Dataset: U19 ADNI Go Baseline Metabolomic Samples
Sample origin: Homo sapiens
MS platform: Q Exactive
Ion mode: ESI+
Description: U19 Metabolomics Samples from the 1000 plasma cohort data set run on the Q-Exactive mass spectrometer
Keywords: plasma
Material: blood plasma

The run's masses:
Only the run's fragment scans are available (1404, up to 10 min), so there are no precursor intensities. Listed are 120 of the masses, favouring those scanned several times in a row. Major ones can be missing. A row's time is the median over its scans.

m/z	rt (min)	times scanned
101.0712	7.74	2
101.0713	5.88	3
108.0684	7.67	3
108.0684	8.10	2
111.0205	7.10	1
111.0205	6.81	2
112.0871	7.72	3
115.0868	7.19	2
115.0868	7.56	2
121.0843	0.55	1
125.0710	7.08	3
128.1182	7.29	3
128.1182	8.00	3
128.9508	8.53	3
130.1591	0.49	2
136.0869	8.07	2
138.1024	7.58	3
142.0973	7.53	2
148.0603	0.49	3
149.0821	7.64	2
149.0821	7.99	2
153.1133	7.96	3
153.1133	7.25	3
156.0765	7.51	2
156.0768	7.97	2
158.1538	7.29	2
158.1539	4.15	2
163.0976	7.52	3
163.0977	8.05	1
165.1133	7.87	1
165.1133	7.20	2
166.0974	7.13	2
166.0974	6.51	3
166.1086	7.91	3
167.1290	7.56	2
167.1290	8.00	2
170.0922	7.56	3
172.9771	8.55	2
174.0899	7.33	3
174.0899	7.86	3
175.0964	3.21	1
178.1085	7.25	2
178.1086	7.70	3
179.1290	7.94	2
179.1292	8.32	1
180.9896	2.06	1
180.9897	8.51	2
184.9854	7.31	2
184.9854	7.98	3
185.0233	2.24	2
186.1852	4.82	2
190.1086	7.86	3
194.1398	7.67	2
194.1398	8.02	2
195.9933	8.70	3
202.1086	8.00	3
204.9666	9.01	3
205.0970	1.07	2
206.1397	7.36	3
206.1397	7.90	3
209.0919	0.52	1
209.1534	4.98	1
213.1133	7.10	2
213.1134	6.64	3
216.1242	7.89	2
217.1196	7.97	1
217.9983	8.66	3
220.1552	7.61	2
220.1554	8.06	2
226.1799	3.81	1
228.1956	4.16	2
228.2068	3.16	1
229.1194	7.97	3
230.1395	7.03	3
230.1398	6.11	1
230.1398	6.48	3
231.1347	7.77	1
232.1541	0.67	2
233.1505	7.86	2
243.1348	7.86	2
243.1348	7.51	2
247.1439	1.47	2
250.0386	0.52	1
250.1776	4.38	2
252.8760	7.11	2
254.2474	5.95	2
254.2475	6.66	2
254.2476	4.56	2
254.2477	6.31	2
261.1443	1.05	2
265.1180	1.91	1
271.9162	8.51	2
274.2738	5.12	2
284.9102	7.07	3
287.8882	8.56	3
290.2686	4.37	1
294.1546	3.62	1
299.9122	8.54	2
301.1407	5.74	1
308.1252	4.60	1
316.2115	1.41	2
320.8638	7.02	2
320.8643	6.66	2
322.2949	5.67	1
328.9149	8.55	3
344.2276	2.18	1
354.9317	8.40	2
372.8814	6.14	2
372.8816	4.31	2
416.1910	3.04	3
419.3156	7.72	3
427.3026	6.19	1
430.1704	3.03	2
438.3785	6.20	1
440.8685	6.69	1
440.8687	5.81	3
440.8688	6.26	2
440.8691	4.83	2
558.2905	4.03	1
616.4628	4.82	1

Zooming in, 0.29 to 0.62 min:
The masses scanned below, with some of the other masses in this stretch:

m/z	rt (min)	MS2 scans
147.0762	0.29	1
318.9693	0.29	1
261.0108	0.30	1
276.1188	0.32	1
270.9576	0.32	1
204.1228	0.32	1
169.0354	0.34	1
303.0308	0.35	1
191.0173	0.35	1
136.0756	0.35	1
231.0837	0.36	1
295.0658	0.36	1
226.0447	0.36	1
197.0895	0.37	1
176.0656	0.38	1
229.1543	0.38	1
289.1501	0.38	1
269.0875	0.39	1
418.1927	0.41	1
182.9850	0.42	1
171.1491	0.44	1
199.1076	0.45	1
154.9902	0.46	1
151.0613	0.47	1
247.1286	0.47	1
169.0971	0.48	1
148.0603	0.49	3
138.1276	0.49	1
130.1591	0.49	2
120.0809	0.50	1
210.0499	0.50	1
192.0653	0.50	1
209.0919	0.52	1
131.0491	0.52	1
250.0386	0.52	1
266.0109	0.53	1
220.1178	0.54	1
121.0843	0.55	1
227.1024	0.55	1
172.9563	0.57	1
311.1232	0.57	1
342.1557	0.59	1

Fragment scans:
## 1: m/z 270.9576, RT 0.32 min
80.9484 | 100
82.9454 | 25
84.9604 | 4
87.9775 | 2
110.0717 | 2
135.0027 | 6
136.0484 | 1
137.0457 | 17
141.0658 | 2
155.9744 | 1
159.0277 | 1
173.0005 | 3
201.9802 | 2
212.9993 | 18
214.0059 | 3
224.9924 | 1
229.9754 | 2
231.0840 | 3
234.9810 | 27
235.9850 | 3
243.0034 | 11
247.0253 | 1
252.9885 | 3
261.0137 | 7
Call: Likely inorganic or metal-containing ion. This scan alone may not settle the call.

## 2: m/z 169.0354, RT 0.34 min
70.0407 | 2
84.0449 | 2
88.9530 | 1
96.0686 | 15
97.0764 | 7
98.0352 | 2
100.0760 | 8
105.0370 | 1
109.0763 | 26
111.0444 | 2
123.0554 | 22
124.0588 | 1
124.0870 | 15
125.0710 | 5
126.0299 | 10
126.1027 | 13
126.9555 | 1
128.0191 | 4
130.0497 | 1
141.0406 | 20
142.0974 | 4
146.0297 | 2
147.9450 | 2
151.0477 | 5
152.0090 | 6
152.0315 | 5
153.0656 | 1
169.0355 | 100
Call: Ion formula C5H5N4O3+; adduct and structure open.

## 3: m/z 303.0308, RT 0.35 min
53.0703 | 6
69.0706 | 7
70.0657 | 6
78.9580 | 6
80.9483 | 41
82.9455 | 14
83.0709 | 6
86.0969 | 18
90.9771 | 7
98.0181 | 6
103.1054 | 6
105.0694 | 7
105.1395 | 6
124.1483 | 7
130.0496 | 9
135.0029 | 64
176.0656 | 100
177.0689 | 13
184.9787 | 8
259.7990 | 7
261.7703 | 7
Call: By mass alone: 86.0969 C5H12N+, 70.0657 C4H8N+. Formula: undetermined. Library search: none.

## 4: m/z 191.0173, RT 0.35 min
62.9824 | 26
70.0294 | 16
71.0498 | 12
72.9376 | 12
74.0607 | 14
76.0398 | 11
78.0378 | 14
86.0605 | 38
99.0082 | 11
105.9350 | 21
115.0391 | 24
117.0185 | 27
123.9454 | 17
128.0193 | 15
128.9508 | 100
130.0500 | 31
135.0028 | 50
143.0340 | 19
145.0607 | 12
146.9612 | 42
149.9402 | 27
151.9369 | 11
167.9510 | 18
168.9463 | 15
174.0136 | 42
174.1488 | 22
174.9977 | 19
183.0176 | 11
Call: Likely inorganic or metal-containing ion. This scan alone may not settle the call.

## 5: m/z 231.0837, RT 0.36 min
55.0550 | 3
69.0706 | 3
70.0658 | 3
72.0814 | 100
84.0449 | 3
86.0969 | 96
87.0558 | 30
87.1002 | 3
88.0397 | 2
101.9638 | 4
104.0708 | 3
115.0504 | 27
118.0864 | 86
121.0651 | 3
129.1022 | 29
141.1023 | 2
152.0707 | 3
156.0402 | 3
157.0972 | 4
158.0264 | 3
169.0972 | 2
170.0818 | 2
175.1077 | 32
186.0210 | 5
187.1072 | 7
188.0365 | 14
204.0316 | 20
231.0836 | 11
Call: By mass alone: 115.0504 C4H7N2O2+. Formula: undetermined. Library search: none.

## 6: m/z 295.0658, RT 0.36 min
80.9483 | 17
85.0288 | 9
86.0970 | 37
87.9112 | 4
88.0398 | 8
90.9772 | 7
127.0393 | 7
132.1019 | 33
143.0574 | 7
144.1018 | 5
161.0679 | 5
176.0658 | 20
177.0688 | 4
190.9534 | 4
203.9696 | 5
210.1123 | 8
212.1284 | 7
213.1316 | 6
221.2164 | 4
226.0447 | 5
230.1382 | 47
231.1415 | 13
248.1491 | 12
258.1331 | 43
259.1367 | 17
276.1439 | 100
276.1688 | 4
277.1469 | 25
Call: Tentative composition C10H8N8NaO2+. Another ion of the same compound would help confirm this. Much of the strong signal is not assigned to this ion.

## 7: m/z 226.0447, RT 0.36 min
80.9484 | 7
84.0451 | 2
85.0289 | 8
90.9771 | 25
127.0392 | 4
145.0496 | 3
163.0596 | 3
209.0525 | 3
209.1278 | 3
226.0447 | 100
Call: Likely inorganic or metal-containing ion. This scan alone may not settle the call.

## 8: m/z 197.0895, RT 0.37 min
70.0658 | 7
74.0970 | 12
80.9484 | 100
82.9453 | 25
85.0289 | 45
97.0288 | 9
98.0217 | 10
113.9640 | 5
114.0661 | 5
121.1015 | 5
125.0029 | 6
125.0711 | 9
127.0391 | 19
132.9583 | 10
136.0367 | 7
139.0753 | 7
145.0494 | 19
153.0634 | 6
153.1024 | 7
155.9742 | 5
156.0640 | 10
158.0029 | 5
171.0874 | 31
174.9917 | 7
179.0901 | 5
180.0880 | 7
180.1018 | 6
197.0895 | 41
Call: By mass alone: 125.0711 C6H9N2O+, 85.0289 C4H5O2+. Formula: undetermined. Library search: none.

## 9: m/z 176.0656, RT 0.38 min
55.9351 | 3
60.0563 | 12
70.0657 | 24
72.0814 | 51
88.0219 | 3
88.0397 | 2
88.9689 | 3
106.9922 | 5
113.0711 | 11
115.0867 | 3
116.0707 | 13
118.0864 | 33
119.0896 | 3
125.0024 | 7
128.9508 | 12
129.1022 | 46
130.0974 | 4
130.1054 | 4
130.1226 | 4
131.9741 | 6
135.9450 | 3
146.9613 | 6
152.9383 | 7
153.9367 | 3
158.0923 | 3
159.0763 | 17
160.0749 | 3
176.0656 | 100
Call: By mass alone: 113.0711 C5H9N2O+. Formula: undetermined. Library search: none.

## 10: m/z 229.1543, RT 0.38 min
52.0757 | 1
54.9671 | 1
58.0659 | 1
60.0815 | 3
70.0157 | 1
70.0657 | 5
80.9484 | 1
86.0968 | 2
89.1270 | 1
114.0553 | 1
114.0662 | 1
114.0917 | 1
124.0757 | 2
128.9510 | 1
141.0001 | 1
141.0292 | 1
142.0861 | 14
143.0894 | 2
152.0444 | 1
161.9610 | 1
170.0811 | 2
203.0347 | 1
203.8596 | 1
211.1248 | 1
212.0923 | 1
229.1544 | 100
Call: [M]+ of C11H21N2O3; best candidate, uncertain: Tmap, CC(C(=O)N1CCCC1C(=O)[O-])[N+](C)(C)C.
Possible structures for C11H20N2O3 [M]+ (probability): Tmap, CC(C(=O)N1CCCC1C(=O)[O-])[N+](C)(C)C (0.67); none of these (0.33)
Fragment ions: 58.0659 C3H8N+ (C8H13NO3 lost); 60.0815 C3H10N+ (C8H11NO3 lost); 70.0657 C4H8N+ (C7H13NO3 lost); 86.0968 C5H12N+ (C6H9NO3 lost); 114.0553 C5H8NO2+ (C6H13NO lost); 114.0917 C6H12NO+ (C5H9NO2 lost); 124.0757 C7H10NO+ (C4H11NO2 lost); 142.0861 C7H12NO2+ (C4H9NO lost); 170.0811 C8H12NO3+ (C3H9N lost); 229.1544 C11H21N2O3+ precursor

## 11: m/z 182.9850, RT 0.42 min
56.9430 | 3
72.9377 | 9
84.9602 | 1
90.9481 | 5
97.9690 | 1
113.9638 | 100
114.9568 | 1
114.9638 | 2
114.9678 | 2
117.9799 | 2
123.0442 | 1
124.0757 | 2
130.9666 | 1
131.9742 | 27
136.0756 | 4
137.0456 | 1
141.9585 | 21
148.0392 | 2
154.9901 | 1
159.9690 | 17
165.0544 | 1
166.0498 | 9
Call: Likely inorganic or metal-containing ion.

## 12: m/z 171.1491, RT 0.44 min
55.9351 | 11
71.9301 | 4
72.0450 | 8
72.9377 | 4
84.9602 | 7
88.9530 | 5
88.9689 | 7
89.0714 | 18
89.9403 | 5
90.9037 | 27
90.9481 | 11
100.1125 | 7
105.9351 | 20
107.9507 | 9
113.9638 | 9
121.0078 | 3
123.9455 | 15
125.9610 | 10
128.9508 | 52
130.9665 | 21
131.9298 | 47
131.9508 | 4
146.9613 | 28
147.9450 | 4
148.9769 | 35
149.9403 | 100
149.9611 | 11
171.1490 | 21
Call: Tentative composition C9H19N2O+. This scan alone may not settle the call. Much of the strong signal is not assigned to this ion.

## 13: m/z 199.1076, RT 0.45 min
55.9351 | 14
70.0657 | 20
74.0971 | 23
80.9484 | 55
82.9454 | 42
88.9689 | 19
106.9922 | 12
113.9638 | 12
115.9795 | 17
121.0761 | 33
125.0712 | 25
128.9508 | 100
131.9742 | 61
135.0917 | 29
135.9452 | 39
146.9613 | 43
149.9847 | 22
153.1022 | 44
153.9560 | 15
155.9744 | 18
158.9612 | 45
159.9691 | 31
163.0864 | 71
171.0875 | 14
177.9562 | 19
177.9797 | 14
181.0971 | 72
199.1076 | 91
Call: C9H15N2O3+; most likely C9H14N2O3 as [M+H]+. No structure assigned. Much of the strong signal is not assigned to this ion.

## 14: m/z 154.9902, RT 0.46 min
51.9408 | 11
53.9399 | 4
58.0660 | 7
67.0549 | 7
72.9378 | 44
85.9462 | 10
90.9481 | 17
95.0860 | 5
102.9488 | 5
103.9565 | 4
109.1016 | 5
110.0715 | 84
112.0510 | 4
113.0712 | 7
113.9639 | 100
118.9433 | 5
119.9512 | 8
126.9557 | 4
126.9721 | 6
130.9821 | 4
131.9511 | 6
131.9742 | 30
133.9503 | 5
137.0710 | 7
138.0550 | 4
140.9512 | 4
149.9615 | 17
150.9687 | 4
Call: Likely inorganic or metal-containing ion.

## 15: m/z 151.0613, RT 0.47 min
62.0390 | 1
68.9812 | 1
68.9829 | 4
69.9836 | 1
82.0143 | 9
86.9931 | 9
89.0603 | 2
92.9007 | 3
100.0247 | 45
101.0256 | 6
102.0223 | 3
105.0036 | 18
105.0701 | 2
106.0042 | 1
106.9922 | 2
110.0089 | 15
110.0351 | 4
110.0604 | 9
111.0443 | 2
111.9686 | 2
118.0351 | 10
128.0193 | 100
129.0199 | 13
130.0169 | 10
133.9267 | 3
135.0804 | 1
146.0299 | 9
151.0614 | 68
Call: Tentative composition C6H7N4O+. This spectrum alone may not be enough to confirm it. Much of the strong signal is not assigned to this ion.

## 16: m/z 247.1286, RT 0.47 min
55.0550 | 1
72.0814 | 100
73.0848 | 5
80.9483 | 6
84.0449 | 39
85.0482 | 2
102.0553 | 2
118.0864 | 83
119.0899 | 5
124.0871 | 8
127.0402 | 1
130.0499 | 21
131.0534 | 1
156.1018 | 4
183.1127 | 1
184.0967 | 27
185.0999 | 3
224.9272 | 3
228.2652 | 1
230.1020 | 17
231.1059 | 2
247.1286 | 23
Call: Likely gamma-glutamylvaline, CC(C)C(NC(=O)CCC(N)C(=O)O)C(=O)O (C10H18N2O5, [M+H]+).
Possible structures for C10H18N2O5 [M+H]+ (probability): gamma-glutamylvaline, CC(C)C(NC(=O)CCC(N)C(=O)O)C(=O)O (0.70); 2-amino-5-[[(1S)-1-carboxybutyl]amino]-5-oxopentanoic acid, CCCC(NC(=O)CCC(N)C(=O)O)C(=O)O (0.04); none of these (0.26)
Fragment ions: 72.0814 C4H10N+ valine immonium; 84.0449 C4H6NO+ (C6H13NO4 lost); 118.0864 C5H12NO2+ (C5H7NO3 lost); 130.0499 C5H8NO3+ (C5H11NO2 lost); 184.0967 C9H14NO3+ (CH5NO2 lost); 230.1020 C10H16NO5+ (NH3 lost); 247.1286 C10H19N2O5+ precursor

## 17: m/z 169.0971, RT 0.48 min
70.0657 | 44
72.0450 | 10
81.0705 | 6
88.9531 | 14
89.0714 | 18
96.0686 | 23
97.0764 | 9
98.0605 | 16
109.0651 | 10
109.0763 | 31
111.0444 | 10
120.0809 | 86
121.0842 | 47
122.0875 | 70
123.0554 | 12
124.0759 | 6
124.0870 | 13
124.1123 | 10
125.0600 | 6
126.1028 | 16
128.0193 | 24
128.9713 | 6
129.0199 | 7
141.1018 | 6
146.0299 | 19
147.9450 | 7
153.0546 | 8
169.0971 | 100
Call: Ion formula C8H13N2O2+; adduct and structure open.

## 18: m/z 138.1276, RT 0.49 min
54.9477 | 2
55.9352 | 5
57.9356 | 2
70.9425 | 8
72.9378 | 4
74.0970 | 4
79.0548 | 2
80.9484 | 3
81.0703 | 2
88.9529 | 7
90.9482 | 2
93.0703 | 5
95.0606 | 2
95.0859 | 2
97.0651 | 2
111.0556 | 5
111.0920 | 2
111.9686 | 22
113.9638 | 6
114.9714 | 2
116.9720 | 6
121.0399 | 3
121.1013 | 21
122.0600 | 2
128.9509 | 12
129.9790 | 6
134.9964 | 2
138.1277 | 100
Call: Ion formula C9H16N+; adduct and structure open.

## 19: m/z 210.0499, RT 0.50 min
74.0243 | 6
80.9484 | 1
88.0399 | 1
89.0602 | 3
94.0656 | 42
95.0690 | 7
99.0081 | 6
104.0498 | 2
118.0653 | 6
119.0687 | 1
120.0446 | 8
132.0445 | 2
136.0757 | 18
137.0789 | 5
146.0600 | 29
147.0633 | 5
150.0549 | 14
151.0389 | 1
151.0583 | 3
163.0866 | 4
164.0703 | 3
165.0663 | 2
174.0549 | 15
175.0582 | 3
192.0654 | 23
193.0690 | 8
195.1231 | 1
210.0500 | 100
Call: By mass alone: 99.0081 C4H3O3+, 89.0602 C4H9O2+. Formula: undetermined. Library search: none.

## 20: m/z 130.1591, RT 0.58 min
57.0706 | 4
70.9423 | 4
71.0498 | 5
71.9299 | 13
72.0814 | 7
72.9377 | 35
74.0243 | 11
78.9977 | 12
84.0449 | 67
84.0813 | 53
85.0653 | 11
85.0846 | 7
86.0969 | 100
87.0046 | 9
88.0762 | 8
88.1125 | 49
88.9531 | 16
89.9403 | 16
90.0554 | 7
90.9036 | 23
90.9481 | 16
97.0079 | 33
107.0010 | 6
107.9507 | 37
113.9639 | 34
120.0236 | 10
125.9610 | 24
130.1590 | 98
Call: Tentative composition C8H20N+. Much of the strong signal is not assigned to this ion.

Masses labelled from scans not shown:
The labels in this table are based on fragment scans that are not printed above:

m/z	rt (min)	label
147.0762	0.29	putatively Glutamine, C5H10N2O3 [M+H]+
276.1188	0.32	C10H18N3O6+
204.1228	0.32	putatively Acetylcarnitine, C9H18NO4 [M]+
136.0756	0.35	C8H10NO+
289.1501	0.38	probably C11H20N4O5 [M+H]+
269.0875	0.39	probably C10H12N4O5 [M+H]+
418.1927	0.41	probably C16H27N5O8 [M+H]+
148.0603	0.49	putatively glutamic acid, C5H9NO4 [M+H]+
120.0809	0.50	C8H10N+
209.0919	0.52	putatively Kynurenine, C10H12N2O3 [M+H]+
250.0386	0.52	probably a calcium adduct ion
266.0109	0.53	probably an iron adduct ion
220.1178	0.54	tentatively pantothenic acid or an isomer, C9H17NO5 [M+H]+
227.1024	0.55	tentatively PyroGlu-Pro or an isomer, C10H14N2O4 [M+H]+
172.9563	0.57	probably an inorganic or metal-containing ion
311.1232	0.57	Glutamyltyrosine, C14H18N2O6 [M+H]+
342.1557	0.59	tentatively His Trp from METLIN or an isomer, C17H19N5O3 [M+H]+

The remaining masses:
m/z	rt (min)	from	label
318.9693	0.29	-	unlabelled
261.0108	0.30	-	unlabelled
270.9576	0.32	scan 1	probably an inorganic or metal-containing ion
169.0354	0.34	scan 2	probably C5H5N4O3+
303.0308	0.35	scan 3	unlabelled
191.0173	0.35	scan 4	probably an inorganic or metal-containing ion
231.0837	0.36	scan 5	unlabelled
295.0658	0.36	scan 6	tentatively C10H8N8NaO2+ (the spectrum may be mixed)
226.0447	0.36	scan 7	probably an inorganic or metal-containing ion
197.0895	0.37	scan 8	unlabelled
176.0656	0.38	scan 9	unlabelled
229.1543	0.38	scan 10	tentatively Tmap, C11H21N2O3 [M]+
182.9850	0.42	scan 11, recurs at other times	probably an inorganic or metal-containing ion (perhaps background, or a peak's tail)
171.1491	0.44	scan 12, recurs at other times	tentatively C9H19N2O+ (the spectrum may be mixed) (perhaps background, or a peak's tail)
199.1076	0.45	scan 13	probably C9H14N2O3 [M+H]+ (the spectrum may be mixed)
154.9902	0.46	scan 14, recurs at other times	probably an inorganic or metal-containing ion (perhaps background, or a peak's tail)
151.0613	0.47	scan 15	tentatively C6H7N4O+ (the spectrum may be mixed)
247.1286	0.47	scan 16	likely gamma-glutamylvaline, C10H18N2O5 [M+H]+
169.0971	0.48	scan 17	probably C8H13N2O2+
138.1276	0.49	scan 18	probably C9H16N+
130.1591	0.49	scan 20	tentatively C8H20N+ (the spectrum may be mixed)
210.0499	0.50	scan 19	unlabelled
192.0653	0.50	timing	probably [M+H-NH3]+ of the molecule that gives 209.0919 (putatively Kynurenine)
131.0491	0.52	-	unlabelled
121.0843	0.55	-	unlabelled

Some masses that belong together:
- At 0.52 min, 2 masses probably come from one molecule, putatively Kynurenine (C10H12N2O3): 209.0919 [M+H]+ and 192.0653 [M+H-NH3]+.